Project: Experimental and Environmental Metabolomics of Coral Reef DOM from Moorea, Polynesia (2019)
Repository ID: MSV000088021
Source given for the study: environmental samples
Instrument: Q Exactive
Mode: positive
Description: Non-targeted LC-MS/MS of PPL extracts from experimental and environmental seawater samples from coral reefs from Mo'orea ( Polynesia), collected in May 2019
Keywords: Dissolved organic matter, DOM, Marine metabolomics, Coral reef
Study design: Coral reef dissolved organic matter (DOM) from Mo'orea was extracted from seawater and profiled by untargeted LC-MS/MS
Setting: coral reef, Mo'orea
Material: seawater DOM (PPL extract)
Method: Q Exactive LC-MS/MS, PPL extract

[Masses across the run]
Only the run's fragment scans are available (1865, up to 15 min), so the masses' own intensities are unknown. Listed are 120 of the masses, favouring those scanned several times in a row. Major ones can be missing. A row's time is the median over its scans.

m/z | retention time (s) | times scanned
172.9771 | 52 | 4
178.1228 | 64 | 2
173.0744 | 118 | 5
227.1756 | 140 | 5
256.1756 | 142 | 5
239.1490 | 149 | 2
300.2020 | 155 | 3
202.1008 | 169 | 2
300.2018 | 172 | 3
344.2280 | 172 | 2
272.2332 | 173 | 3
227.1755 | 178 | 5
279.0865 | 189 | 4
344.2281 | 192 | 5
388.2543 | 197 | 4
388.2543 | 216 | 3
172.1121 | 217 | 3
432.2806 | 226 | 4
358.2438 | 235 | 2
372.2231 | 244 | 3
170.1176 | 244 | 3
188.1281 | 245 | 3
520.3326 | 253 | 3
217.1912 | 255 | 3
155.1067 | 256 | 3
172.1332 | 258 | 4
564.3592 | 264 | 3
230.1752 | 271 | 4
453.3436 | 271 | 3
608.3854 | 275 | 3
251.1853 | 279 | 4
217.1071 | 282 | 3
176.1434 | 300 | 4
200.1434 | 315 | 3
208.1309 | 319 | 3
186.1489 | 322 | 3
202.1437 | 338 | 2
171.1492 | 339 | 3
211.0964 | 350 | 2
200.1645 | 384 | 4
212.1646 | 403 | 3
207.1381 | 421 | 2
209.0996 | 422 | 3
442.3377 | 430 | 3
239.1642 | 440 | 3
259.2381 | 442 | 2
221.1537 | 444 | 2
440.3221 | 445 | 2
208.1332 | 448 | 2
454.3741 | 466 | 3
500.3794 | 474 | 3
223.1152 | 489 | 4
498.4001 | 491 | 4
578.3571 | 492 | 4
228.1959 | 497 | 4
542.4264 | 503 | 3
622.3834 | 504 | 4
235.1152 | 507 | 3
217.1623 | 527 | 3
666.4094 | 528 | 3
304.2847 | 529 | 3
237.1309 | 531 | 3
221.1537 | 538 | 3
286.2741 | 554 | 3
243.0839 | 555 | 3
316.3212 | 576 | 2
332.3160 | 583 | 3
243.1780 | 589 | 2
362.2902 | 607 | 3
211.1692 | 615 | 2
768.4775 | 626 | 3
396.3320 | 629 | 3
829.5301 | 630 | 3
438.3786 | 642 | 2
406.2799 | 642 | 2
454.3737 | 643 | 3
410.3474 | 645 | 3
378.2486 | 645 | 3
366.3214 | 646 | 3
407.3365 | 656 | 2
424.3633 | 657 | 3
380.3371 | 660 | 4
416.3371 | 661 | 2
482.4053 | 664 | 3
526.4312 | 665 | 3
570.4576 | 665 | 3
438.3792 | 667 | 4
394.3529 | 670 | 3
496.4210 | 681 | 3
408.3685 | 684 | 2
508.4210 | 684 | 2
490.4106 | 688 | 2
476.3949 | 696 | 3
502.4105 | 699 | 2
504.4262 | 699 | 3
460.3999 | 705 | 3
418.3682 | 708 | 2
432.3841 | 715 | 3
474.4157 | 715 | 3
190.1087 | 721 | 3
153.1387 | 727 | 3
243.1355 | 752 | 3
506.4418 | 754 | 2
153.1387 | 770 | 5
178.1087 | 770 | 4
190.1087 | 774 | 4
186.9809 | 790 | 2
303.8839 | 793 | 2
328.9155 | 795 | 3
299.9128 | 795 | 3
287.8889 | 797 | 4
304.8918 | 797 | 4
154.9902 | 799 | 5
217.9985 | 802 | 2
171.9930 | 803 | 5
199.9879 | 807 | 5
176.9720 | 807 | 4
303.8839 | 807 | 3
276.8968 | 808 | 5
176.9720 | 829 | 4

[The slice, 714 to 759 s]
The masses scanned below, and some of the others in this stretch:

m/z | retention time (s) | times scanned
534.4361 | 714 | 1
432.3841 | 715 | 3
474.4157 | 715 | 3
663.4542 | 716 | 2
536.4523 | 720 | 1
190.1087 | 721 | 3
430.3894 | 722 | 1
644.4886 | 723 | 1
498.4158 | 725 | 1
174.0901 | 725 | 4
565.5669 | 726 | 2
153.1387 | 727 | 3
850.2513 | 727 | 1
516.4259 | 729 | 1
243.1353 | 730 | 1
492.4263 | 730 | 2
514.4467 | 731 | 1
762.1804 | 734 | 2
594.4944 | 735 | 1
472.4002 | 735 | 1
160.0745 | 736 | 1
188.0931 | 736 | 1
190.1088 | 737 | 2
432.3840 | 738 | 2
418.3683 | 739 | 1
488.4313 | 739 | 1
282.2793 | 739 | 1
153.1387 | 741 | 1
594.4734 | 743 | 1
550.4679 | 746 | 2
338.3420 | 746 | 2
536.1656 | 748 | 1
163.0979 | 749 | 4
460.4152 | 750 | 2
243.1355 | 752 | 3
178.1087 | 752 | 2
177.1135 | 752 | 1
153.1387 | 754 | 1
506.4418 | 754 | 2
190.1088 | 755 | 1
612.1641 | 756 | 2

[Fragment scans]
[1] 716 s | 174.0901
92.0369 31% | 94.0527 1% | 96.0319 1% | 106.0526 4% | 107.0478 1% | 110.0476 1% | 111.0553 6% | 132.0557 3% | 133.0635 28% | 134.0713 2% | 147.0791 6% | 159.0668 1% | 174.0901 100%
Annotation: Precursor loses HCN to 147.0791. Small ions: 134.0713 C7H8N3+, 132.0557 C7H6N3+. Formula: undetermined. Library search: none.

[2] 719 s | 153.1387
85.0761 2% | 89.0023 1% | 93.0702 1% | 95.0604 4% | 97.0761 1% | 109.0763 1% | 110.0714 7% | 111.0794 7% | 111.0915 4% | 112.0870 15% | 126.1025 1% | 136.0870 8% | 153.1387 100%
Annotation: Ion formula probably C9H17N2+. The call may need more than this one scan.

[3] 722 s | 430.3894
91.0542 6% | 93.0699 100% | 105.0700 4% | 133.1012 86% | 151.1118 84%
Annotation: Level 4: C25H52NO4+.
Assigned peaks: 151.1118 C10H15O+; 133.1012 C10H13+; 105.0700 C8H9+; 93.0699 C7H9+; 91.0542 C7H7+

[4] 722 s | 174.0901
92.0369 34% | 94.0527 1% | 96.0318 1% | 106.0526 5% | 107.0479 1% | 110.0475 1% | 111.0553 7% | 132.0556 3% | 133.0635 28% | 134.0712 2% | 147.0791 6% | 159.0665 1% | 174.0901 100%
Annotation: Precursor loses HCN to 147.0791. Small ions: 134.0712 C7H8N3+, 132.0556 C7H6N3+. Formula: undetermined. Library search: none.

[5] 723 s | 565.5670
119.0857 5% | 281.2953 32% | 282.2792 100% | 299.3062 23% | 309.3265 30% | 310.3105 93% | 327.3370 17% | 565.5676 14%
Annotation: Likely N-[2-(hexadecanoylamino)ethyl]octadecanamide, CCCCCCCCCCCCCCCCCC(=O)NCCNC(=O)CCCCCCCCCCCCCCC or a close isomer (C36H72N2O2, [M+H]+). Class: Fatty Acyls.
Assigned peaks: 565.5676 precursor; 327.3370 C20H43N2O+; 310.3105 C20H40NO+; 309.3265 C20H41N2+; 299.3062 C18H39N2O+; 282.2792 C18H36NO+; 281.2953 C18H37N2+; 119.0857 C9H11+

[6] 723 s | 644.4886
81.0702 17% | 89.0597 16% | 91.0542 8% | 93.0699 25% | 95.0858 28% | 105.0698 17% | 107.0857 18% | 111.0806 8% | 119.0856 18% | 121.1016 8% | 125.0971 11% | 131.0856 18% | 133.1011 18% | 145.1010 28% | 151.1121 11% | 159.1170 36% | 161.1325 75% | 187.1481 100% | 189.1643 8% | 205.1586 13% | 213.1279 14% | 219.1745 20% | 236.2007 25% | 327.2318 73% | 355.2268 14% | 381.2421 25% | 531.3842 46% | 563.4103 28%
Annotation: Ion formula probably C39H66NO6+.
Assigned peaks: 563.4103 C37H55O4+; 531.3842 C36H51O3+; 355.2268 C23H31O3+; 327.2318 C22H31O2+; 236.2007 C15H26NO+; 219.1745 C15H23O+; 213.1279 C15H17O+; 205.1586 C14H21O+; 189.1643 C14H21+; 187.1481 C14H19+; 161.1325 C12H17+; 159.1170 C12H15+; 151.1121 C10H15O+; 145.1010 C11H13+; 133.1011 C10H13+; 131.0856 C10H11+; 125.0971 C8H13O+; 121.1016 C9H13+; 119.0856 C9H11+; 111.0806 C7H11O+; 107.0857 C8H11+; 105.0698 C8H9+; 95.0858 C7H11+; 93.0699 C7H9+; 91.0542 C7H7+; 81.0702 C6H9+

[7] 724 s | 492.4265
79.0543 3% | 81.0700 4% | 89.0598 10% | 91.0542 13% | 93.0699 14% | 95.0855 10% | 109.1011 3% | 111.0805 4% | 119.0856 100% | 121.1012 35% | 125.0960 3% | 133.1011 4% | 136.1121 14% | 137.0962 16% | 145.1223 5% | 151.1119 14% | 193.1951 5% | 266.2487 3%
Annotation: Candidate ion formulas, none certain: C27H58NO6+, score 0.71. If right, neutral C27H54O6, [M+NH4]+. Under C27H58NO6+: assigned ions: 193.1951 C14H25+, 151.1119 C10H15O+, 145.1223 C8H17O2+, 137.0962 C9H13O+, 121.1012 C9H13+, 119.0856 C9H11+, 111.0805 C7H11O+, 95.0855 C7H11+, 93.0699 C7H9+, 91.0542 C7H7+, 81.0700 C6H9+. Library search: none.

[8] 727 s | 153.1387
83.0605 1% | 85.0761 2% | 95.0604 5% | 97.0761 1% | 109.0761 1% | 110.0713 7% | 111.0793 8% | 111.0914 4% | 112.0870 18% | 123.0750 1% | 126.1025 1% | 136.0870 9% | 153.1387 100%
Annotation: Ion formula probably C9H17N2+. The call may need more than this one scan.

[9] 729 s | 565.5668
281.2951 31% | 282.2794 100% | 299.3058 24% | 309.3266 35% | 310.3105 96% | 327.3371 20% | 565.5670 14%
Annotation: Likely N-[2-(hexadecanoylamino)ethyl]octadecanamide, CCCCCCCCCCCCCCCCCC(=O)NCCNC(=O)CCCCCCCCCCCCCCC or a close isomer (C36H72N2O2, [M+H]+). Class: Fatty Acyls.
Assigned peaks: 565.5670 precursor; 327.3371 C20H43N2O+; 310.3105 C20H40NO+; 309.3266 C20H41N2+; 299.3058 C18H39N2O+; 282.2794 C18H36NO+; 281.2951 C18H37N2+

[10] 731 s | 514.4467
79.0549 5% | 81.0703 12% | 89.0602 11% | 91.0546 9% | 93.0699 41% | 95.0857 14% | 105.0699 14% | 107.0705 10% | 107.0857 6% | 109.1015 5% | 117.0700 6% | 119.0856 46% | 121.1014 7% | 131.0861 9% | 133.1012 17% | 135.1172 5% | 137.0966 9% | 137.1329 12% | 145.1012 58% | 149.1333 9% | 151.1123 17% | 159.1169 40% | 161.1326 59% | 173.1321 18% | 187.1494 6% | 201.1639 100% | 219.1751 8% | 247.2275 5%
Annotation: Precursor ion composition C30H60NO5+; no structure assigned.
Assigned peaks: 247.2275 C14H31O3+; 219.1751 C15H23O+; 201.1639 C15H21+; 173.1321 C13H17+; 161.1326 C12H17+; 159.1169 C12H15+; 151.1123 C10H15O+; 149.1333 C11H17+; 145.1012 C11H13+; 137.1329 C10H17+; 137.0966 C9H13O+; 135.1172 C10H15+; 133.1012 C10H13+; 131.0861 C10H11+; 121.1014 C9H13+; 119.0856 C9H11+; 117.0700 C9H9+; 109.1015 C8H13+; 107.0857 C8H11+; 107.0705 C4H11O3+; 105.0699 C8H9+; 95.0857 C7H11+; 93.0699 C7H9+; 91.0546 C7H7+; 81.0703 C6H9+; 79.0549 C6H7+

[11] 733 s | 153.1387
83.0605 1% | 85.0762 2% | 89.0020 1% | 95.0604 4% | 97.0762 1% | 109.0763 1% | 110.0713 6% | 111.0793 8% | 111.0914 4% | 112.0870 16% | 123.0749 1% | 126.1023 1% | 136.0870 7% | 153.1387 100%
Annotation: The ion is C9H17N2+. This scan alone may not settle the call.

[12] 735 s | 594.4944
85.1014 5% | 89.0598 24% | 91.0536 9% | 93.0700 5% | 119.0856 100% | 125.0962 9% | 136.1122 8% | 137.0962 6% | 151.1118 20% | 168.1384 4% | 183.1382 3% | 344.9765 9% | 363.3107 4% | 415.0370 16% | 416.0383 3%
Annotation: Candidate ion formulas, none certain: C32H68NO8+, score 0.60. If right, neutral C32H64O8, [M+NH4]+. Under C32H68NO8+: fragment formulas: 363.3107 C20H43O5+, 168.1384 C10H18NO+, 151.1118 C10H15O+, 137.0962 C9H13O+, 125.0962 C8H13O+, 119.0856 C9H11+, 93.0700 C7H9+, 91.0536 C7H7+, 85.1014 C6H13+. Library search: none.

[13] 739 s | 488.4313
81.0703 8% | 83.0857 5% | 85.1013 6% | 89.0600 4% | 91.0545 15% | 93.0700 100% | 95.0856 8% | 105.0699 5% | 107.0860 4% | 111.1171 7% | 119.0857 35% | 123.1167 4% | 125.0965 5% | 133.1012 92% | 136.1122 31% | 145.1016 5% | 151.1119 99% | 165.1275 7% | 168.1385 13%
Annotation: Formula only (level 4): ion C28H58NO5+; adduct uncertain.
Assigned peaks: 168.1385 C10H18NO+; 165.1275 C11H17O+; 151.1119 C10H15O+; 145.1016 C11H13+; 133.1012 C10H13+; 125.0965 C8H13O+; 123.1167 C9H15+; 119.0857 C9H11+; 111.1171 C8H15+; 105.0699 C8H9+; 95.0856 C7H11+; 93.0700 C7H9+; 91.0545 C7H7+; 85.1013 C6H13+; 83.0857 C6H11+; 81.0703 C6H9+

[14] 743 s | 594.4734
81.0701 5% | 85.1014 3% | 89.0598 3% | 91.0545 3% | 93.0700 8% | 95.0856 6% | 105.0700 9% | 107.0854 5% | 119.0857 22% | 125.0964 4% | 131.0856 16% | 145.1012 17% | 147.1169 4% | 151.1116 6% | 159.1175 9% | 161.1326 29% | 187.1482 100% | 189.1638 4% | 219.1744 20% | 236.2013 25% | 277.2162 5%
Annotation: Ion formula probably C35H64NO6+.
Assigned peaks: 277.2162 C18H29O2+; 236.2013 C15H26NO+; 219.1744 C15H23O+; 187.1482 C14H19+; 161.1326 C12H17+; 159.1175 C12H15+; 151.1116 C10H15O+; 145.1012 C11H13+; 131.0856 C10H11+; 125.0964 C8H13O+; 119.0857 C9H11+; 107.0854 C8H11+; 105.0700 C8H9+; 95.0856 C7H11+; 93.0700 C7H9+; 81.0701 C6H9+

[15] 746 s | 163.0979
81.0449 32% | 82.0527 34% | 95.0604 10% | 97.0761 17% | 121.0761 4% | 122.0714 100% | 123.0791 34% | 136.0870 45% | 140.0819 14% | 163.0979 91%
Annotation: The ion is C8H11N4+.
Assigned peaks: 163.0979 precursor; 136.0870 C7H10N3+ loss of HCN; 123.0791 C6H9N3+•; 122.0714 C6H8N3+ loss of C2H3N; 97.0761 C5H9N2+ loss of C3H2N2; 95.0604 C5H7N2+ loss of C3H4N2; 81.0449 C4H5N2+ loss of C4H6N2

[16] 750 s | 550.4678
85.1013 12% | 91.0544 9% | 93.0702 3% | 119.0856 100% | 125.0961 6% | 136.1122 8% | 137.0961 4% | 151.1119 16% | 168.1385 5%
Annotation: C30H64NO7+ fits the precursor's mass; [M+NH4]+ of C30H60O7. Structure not assigned.
Assigned peaks: 168.1385 C10H18NO+; 151.1119 C10H15O+; 137.0961 C9H13O+; 125.0961 C8H13O+; 119.0856 C9H11+; 91.0544 C7H7+; 85.1013 C6H13+

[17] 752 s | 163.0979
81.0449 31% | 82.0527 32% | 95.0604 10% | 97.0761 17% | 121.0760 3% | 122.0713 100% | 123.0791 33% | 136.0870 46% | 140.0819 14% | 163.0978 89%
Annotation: The ion is C8H11N4+.
Assigned peaks: 163.0978 precursor; 136.0870 C7H10N3+ loss of HCN; 123.0791 C6H9N3+•; 122.0713 C6H8N3+ loss of C2H3N; 97.0761 C5H9N2+ loss of C3H2N2; 95.0604 C5H7N2+ loss of C3H4N2; 81.0449 C4H5N2+ loss of C4H6N2

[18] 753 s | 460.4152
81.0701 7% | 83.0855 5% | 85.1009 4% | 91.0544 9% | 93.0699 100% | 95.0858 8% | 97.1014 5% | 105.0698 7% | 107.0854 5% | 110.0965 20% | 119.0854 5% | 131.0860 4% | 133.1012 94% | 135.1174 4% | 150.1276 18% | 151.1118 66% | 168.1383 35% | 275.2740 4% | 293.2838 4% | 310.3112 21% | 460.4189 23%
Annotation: The ion is C30H54NO2+.
Assigned peaks: 460.4189 precursor; 310.3112 C20H40NO+; 168.1383 C10H18NO+; 151.1118 C10H15O+; 150.1276 C10H16N+; 133.1012 C10H13+; 119.0854 C9H11+; 110.0965 C7H12N+; 107.0854 C8H11+; 105.0698 C8H9+; 97.1014 C7H13+; 95.0858 C7H11+; 93.0699 C7H9+; 91.0544 C7H7+; 83.0855 C6H11+; 81.0701 C6H9+

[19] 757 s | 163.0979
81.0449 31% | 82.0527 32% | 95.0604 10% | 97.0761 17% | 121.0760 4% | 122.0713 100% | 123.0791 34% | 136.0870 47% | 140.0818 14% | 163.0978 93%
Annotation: The ion is C8H11N4+.
Assigned peaks: 163.0978 precursor; 136.0870 C7H10N3+ loss of HCN; 123.0791 C6H9N3+•; 122.0713 C6H8N3+ loss of C2H3N; 97.0761 C5H9N2+ loss of C3H2N2; 95.0604 C5H7N2+ loss of C3H4N2; 81.0449 C4H5N2+ loss of C4H6N2

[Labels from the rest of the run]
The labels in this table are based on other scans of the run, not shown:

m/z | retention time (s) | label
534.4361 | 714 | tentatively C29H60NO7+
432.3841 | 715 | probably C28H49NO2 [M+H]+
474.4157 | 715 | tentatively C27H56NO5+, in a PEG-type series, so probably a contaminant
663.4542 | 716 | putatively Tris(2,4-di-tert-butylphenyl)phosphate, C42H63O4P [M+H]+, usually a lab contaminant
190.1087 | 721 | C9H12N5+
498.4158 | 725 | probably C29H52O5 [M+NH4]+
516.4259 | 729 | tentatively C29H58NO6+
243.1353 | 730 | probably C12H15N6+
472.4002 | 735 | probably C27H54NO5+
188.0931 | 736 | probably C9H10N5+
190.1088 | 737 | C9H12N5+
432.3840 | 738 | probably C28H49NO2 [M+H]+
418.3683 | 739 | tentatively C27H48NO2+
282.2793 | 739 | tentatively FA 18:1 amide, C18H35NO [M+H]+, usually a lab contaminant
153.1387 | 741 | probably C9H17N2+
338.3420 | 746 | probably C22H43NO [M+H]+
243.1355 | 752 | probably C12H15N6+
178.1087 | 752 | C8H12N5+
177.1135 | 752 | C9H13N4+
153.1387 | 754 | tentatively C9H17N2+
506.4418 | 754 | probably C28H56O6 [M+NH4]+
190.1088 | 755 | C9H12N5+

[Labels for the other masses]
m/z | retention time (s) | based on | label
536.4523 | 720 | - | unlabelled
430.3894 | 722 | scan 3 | C25H52NO4+, in a PEG-type series, so probably a contaminant
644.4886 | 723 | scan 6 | tentatively C39H66NO6+
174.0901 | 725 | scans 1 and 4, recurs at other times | unlabelled (perhaps background, or a peak's tail)
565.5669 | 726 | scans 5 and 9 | likely N-[2-(hexadecanoylamino)ethyl]octadecanamide or an isomer, C36H72N2O2 [M+H]+, usually a lab contaminant
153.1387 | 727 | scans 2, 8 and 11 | tentatively C9H17N2+
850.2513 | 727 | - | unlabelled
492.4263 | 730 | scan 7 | unlabelled
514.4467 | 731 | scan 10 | C30H60NO5+
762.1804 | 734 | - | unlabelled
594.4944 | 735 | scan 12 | unlabelled
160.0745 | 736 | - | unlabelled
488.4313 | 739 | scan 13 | C28H58NO5+
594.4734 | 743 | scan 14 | tentatively C35H64NO6+
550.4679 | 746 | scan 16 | probably C30H60O7 [M+NH4]+
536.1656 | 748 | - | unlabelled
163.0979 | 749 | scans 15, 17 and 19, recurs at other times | C8H11N4+ (perhaps background, or a peak's tail)
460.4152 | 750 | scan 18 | C30H54NO2+
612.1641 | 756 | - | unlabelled